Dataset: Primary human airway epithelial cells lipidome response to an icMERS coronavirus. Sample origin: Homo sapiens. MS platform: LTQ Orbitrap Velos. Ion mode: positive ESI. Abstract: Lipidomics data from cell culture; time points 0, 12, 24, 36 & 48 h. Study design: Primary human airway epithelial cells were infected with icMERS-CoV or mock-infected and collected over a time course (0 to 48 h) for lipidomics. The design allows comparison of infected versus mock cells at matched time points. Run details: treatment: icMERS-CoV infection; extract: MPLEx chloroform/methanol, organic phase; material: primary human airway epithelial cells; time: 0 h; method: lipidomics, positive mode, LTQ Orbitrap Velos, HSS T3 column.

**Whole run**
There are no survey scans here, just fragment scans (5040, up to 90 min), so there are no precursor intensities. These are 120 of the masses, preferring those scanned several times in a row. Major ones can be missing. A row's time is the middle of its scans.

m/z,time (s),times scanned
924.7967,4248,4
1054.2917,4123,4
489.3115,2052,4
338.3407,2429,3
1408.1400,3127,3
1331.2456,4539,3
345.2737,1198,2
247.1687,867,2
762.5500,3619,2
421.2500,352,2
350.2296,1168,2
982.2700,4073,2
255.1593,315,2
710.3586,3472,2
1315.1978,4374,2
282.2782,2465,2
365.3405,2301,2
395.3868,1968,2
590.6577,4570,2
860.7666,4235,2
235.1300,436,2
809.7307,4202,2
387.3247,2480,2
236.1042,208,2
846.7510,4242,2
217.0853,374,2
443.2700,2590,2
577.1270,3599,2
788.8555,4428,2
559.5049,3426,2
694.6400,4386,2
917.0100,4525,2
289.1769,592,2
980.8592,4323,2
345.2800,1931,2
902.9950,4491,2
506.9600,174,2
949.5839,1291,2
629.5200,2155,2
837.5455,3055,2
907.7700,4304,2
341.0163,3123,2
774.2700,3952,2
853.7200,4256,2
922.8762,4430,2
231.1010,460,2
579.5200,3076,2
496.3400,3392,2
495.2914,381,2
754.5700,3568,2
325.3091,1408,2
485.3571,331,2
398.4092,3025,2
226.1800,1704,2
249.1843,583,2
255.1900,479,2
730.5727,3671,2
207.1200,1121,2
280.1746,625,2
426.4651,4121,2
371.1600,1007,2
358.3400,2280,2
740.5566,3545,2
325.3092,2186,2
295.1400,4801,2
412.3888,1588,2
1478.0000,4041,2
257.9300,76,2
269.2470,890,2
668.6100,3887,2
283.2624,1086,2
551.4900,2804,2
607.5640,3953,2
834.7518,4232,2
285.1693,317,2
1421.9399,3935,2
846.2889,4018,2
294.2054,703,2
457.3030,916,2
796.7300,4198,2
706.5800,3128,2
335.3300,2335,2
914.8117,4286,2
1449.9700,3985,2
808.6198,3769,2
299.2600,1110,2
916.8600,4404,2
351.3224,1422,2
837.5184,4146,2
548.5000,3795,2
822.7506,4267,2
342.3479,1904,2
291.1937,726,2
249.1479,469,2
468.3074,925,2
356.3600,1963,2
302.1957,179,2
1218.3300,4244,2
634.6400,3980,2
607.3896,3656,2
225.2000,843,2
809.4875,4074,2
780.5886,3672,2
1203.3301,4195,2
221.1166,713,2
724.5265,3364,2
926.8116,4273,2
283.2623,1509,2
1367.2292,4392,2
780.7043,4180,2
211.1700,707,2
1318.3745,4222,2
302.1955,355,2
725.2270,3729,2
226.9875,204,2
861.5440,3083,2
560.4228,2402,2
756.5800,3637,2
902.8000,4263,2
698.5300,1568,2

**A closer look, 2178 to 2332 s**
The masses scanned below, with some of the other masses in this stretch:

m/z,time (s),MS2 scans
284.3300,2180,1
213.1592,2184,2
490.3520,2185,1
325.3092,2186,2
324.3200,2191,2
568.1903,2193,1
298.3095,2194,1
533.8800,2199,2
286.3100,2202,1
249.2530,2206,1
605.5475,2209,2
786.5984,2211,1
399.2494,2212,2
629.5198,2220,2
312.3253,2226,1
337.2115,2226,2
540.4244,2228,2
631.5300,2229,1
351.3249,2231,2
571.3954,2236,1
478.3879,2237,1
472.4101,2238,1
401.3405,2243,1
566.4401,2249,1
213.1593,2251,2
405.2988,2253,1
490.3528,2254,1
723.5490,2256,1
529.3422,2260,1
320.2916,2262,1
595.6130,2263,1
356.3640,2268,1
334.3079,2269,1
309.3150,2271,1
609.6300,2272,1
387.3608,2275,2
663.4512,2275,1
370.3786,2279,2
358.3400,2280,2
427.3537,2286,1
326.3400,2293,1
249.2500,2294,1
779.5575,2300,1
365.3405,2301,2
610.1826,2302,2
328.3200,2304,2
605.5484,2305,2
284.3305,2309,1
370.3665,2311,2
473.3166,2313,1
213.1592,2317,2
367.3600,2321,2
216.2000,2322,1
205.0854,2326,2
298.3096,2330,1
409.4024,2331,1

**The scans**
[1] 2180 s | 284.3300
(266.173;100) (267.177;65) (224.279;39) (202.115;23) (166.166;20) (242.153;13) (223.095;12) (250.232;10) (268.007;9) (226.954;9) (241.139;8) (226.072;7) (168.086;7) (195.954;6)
Tentative composition C19H42N+. Some main peaks are unassigned, so the spectrum may be mixed.

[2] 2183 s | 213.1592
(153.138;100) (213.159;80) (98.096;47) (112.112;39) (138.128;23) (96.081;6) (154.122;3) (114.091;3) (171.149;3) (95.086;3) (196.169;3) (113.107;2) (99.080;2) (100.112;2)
Assigned product ions: 153.138 C9H17N2+, 98.096 C6H12N+. Composition C11H21N2O2+; not identified further. (p = 0.99)

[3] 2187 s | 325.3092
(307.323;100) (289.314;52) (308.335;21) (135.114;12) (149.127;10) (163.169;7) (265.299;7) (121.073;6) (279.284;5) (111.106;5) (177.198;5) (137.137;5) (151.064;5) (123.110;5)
Composition C21H41O2+; not identified further. A better scan would help confirm this. Some main peaks are unassigned, so the spectrum may be mixed.

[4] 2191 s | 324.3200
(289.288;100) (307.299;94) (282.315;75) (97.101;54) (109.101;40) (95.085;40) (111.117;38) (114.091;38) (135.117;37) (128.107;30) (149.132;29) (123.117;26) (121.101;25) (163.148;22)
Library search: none. Formula: undetermined. Fragments with one fitting formula: 114.091 C6H12NO+, 111.117 C8H15+, 109.101 C8H13+, 97.101 C7H13+, 95.085 C7H11+.

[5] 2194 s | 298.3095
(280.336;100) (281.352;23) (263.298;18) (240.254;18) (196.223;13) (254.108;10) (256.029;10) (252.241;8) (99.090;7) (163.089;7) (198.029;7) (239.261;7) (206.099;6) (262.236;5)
Tentative composition C19H40NO+. Some main peaks are unassigned, so the spectrum may be mixed.

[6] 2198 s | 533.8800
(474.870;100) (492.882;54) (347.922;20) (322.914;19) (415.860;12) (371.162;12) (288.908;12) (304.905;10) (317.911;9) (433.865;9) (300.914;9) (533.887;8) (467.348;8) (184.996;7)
Likely inorganic or metal-containing ion. (p = 0.80)

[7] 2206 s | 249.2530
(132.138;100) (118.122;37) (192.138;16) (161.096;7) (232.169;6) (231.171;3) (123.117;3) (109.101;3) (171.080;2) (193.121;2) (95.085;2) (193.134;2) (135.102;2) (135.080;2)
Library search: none. Formula: undetermined. Fragments with one fitting formula: 132.138 C7H18NO+, 118.122 C6H16NO+.

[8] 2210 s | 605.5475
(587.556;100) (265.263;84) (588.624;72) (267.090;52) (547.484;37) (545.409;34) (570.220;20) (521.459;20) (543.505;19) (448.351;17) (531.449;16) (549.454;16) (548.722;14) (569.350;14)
Composition C39H73O4+; not identified further. A better scan would help confirm this. Some main peaks are unassigned, so the spectrum may be mixed.

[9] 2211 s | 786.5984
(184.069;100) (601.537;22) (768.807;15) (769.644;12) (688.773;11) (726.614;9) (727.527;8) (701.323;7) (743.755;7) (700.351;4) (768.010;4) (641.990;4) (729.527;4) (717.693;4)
Tentative composition C44H85NO8P+. Some main peaks are unassigned, so the spectrum may be mixed.

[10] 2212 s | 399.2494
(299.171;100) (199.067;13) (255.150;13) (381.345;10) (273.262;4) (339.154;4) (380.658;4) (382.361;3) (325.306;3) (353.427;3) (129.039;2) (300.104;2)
Composition C18H40O7P+; not identified further. A better scan would help confirm this. Some main peaks are unassigned, so the spectrum may be mixed.

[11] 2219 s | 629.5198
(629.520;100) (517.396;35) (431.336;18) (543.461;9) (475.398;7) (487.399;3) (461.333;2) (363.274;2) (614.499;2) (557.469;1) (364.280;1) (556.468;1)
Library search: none. Ranked ion formulas (unconfirmed): C34H69N4O6+, score 0.09.

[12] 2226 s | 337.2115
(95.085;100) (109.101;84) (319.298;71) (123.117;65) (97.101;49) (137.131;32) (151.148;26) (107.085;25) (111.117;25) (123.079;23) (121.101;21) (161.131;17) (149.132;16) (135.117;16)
Tentative composition C18H29N2O4+. This spectrum alone may not be enough to confirm it. (p = 0.67)

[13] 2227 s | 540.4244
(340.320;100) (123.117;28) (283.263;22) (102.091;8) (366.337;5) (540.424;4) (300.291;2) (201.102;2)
Peaks explained: 366.337 C23H44NO2+, 340.320 C21H42NO2+, 283.263 C18H35O2+, 123.117 C9H15+, 102.091 C5H12NO+. Ion C31H58NO6+, likely [M+H]+ of C31H57NO6; structure open. (p = 0.79).
Possible structures for C31H57NO6 [M+H]+ (probability):
- CCCCCCCCCCCCCCCC(=O)OCCN1C(C)(C)CC(OC(=O)CCC(=O)O)CC1(C)C (in silico): 0.23
- other: 0.77

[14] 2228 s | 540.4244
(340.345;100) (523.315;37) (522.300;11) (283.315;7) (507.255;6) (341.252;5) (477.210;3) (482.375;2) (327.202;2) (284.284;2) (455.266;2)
Composition C31H58NO6+; not identified further. A better scan would help confirm this.

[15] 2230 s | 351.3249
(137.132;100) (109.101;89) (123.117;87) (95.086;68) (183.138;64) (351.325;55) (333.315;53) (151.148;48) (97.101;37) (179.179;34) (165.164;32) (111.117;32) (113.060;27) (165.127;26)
Peaks explained: 333.315 C23H41O+, 183.138 C11H19O2+, 137.132 C10H17+, 123.117 C9H15+, 109.101 C8H13+, 95.086 C7H11+. Composition C23H43O2+; not identified further. (p = 0.98)

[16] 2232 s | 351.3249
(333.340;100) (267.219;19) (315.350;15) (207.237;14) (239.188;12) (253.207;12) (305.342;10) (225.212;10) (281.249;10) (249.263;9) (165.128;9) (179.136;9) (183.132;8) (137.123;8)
Composition C23H43O2+; not identified further. A better scan would help confirm this. Some main peaks are unassigned, so the spectrum may be mixed.

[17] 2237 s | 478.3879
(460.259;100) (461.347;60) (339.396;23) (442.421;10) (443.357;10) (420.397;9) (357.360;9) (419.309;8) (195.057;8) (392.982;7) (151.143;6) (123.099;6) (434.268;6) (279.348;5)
Tentative composition C29H52NO4+.

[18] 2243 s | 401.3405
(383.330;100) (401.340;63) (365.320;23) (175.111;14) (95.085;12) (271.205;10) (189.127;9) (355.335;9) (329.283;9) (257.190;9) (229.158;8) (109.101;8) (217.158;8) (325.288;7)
Fragments: 383.330 C27H43O+, 365.320 C27H41+, 175.111 C12H15O+. Composition C27H45O2+; not identified further. (p = 1.00) Likely class: Steroids and steroid derivatives.

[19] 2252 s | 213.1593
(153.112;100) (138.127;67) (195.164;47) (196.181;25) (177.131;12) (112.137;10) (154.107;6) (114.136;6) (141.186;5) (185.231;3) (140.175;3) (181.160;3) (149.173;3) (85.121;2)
Composition C11H21N2O2+; not identified further. A better scan would help confirm this. Some main peaks are unassigned, so the spectrum may be mixed.

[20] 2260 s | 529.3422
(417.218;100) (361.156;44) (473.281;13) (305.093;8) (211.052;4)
Fragment formulas: 473.281 C28H42O4P+, 417.218 C24H34O4P+, 361.156 C20H26O4P+, 305.093 C16H18O4P+, 211.052 C10H12O3P+. Tentative composition C32H50O4P+. (p = 0.52)

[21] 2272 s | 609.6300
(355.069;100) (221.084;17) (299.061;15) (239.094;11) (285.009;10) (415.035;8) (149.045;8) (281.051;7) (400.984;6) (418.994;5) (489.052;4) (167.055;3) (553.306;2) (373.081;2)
Likely siloxane background ion. (p = 0.95)

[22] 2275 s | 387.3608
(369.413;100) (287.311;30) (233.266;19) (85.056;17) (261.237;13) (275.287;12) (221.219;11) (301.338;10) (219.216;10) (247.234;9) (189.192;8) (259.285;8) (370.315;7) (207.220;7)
Composition C27H47O+; not identified further. A better scan would help confirm this. Some main peaks are unassigned, so the spectrum may be mixed.

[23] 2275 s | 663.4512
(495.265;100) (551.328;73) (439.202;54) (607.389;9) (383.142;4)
Assigned product ions: 607.389 C38H56O4P+, 551.328 C34H48O4P+, 495.265 C30H40O4P+, 439.202 C26H32O4P+. [M+H]+, C42H63O4P, P(=O)(Oc1ccc(C(C)(C)C)cc1C(C)(C)C)(Oc1ccc(C(C)(C)C)cc1C(C)(C)C)Oc1ccc(C(C)(C)C)cc1C(C)(C)C, Tris(2,4-di-tert-butylphenyl)phosphate [level 2]. Compound class: Organic acids and derivatives / Organic phosphoric acids and derivatives.

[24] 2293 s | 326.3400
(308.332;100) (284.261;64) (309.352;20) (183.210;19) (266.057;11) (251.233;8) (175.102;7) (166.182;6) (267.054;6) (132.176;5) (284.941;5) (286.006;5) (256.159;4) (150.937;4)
Assigned ions: 308.332 C21H42N+, 183.210 C13H27+. Tentative composition C21H44NO+. (p = 0.78)

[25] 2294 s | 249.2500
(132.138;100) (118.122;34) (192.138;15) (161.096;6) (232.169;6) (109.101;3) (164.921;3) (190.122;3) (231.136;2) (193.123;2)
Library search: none. Formula: undetermined.

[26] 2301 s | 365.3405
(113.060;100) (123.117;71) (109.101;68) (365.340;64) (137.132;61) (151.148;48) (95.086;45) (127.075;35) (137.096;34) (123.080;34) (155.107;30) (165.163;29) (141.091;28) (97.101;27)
Fragments: 137.132 C10H17+, 123.117 C9H15+, 113.060 C6H9O2+, 109.101 C8H13+. Composition C24H45O2+; not identified further. (p = 0.96)

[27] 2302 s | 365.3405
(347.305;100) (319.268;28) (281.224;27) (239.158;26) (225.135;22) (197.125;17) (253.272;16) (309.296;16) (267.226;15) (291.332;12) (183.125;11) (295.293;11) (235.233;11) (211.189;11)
Composition C24H45O2+; not identified further. A better scan would help confirm this. Some main peaks are unassigned, so the spectrum may be mixed.

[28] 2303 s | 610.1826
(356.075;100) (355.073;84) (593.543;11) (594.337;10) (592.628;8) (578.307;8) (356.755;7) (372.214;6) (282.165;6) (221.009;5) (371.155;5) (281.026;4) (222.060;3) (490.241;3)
Likely siloxane background ion. A better scan would help confirm this. (p = 0.93)

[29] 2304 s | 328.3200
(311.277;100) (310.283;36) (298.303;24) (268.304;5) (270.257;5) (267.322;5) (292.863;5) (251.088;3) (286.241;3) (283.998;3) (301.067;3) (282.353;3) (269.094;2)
Composition C20H42NO2+; not identified further. Some main peaks are unassigned, so the spectrum may be mixed.

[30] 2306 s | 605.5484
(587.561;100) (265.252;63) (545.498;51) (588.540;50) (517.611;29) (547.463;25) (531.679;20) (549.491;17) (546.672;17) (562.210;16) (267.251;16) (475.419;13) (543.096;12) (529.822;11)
Composition C39H73O4+; not identified further. A better scan would help confirm this.

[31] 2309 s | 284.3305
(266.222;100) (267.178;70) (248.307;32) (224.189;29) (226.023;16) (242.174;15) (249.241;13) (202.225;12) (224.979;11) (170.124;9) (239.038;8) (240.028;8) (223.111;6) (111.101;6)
Tentative composition C19H42N+. Some main peaks are unassigned, so the spectrum may be mixed.

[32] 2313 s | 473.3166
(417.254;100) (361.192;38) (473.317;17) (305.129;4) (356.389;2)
Peaks explained: 417.254 C25H38O3P+, 361.192 C21H30O3P+. Ion C29H46O3P+, likely [M+H]+ of C29H45O3P; structure open. (p = 0.70) Likely class: Benzene and substituted derivatives.

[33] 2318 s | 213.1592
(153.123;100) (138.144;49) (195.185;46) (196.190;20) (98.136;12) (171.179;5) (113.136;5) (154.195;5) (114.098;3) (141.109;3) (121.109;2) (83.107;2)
Composition C11H21N2O2+; not identified further. A better scan would help confirm this. Some main peaks are unassigned, so the spectrum may be mixed.

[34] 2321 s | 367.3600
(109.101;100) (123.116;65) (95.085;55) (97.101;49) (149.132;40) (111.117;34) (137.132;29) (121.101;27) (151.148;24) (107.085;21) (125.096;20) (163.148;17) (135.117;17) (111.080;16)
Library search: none. Formula: undetermined. Fragments with one fitting formula: 149.132 C11H17+, 123.116 C9H15+, 109.101 C8H13+, 97.101 C7H13+, 95.085 C7H11+.

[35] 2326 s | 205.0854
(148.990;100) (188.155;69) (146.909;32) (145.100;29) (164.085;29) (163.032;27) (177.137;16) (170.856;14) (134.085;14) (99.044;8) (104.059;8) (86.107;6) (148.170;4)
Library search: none. Formula: undetermined. Fragments with one fitting formula: 145.100 C11H13+, 99.044 C5H7O2+.

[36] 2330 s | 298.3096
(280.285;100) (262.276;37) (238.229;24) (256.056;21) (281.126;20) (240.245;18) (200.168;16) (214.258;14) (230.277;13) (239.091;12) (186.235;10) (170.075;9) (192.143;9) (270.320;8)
Tentative composition C19H40NO+. Some main peaks are unassigned, so the spectrum may be mixed.

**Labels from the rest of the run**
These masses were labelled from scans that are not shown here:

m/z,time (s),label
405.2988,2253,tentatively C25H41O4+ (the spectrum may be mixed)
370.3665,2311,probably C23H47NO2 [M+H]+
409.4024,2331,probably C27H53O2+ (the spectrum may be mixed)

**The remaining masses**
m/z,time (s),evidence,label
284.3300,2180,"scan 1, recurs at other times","tentatively C19H42N+ (the spectrum may be mixed) (perhaps background, or a peak's tail)"
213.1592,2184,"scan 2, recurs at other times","C11H21N2O2+ (perhaps background, or a peak's tail)"
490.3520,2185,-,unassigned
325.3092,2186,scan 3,probably C21H41O2+ (the spectrum may be mixed)
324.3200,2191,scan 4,unassigned
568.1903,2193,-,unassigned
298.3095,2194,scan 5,tentatively C19H40NO+ (the spectrum may be mixed)
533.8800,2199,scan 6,probably an inorganic or metal-containing ion
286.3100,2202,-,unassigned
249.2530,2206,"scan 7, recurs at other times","unassigned (perhaps background, or a peak's tail)"
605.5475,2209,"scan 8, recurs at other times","probably C39H73O4+ (the spectrum may be mixed) (perhaps background, or a peak's tail)"
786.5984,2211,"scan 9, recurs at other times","tentatively C44H85NO8P+ (the spectrum may be mixed) (perhaps background, or a peak's tail)"
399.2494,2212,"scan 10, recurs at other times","probably C18H40O7P+ (the spectrum may be mixed) (perhaps background, or a peak's tail)"
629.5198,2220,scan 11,unassigned
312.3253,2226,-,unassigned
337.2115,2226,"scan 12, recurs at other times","tentatively C18H29N2O4+ (perhaps background, or a peak's tail)"
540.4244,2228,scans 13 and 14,probably C31H57NO6 [M+H]+
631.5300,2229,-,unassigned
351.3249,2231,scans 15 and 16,C23H43O2+
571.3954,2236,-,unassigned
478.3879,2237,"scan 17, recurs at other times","tentatively C29H52NO4+ (perhaps background, or a peak's tail)"
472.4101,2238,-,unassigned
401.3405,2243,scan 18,C27H45O2+
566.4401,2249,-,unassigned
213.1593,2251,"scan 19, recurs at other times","probably C11H21N2O2+ (the spectrum may be mixed) (perhaps background, or a peak's tail)"
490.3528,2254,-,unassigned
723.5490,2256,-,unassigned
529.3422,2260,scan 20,tentatively C32H50O4P+
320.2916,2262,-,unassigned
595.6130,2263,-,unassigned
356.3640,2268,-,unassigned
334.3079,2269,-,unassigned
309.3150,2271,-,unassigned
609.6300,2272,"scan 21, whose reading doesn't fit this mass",unassigned
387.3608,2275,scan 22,probably C27H47O+ (the spectrum may be mixed)
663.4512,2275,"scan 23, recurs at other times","putatively Tris(2,4-di-tert-butylphenyl)phosphate, C42H63O4P [M+H]+, usually a lab contaminant (perhaps background, or a peak's tail)"
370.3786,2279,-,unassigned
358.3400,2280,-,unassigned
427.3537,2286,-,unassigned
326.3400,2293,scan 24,tentatively C21H44NO+
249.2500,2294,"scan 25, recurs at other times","unassigned (perhaps background, or a peak's tail)"
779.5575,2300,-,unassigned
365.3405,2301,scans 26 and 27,C24H45O2+
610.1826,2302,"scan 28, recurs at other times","probably a siloxane background ion (perhaps background, or a peak's tail)"
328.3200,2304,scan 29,probably C20H42NO2+ (the spectrum may be mixed)
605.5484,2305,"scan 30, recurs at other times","probably C39H73O4+ (perhaps background, or a peak's tail)"
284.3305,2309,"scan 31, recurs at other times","tentatively C19H42N+ (the spectrum may be mixed) (perhaps background, or a peak's tail)"
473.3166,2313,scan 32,probably C29H45O3P [M+H]+
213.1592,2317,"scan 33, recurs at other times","probably C11H21N2O2+ (the spectrum may be mixed) (perhaps background, or a peak's tail)"
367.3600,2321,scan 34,unassigned
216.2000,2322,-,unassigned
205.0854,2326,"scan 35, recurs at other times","unassigned (perhaps background, or a peak's tail)"
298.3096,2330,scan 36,tentatively C19H40NO+ (the spectrum may be mixed)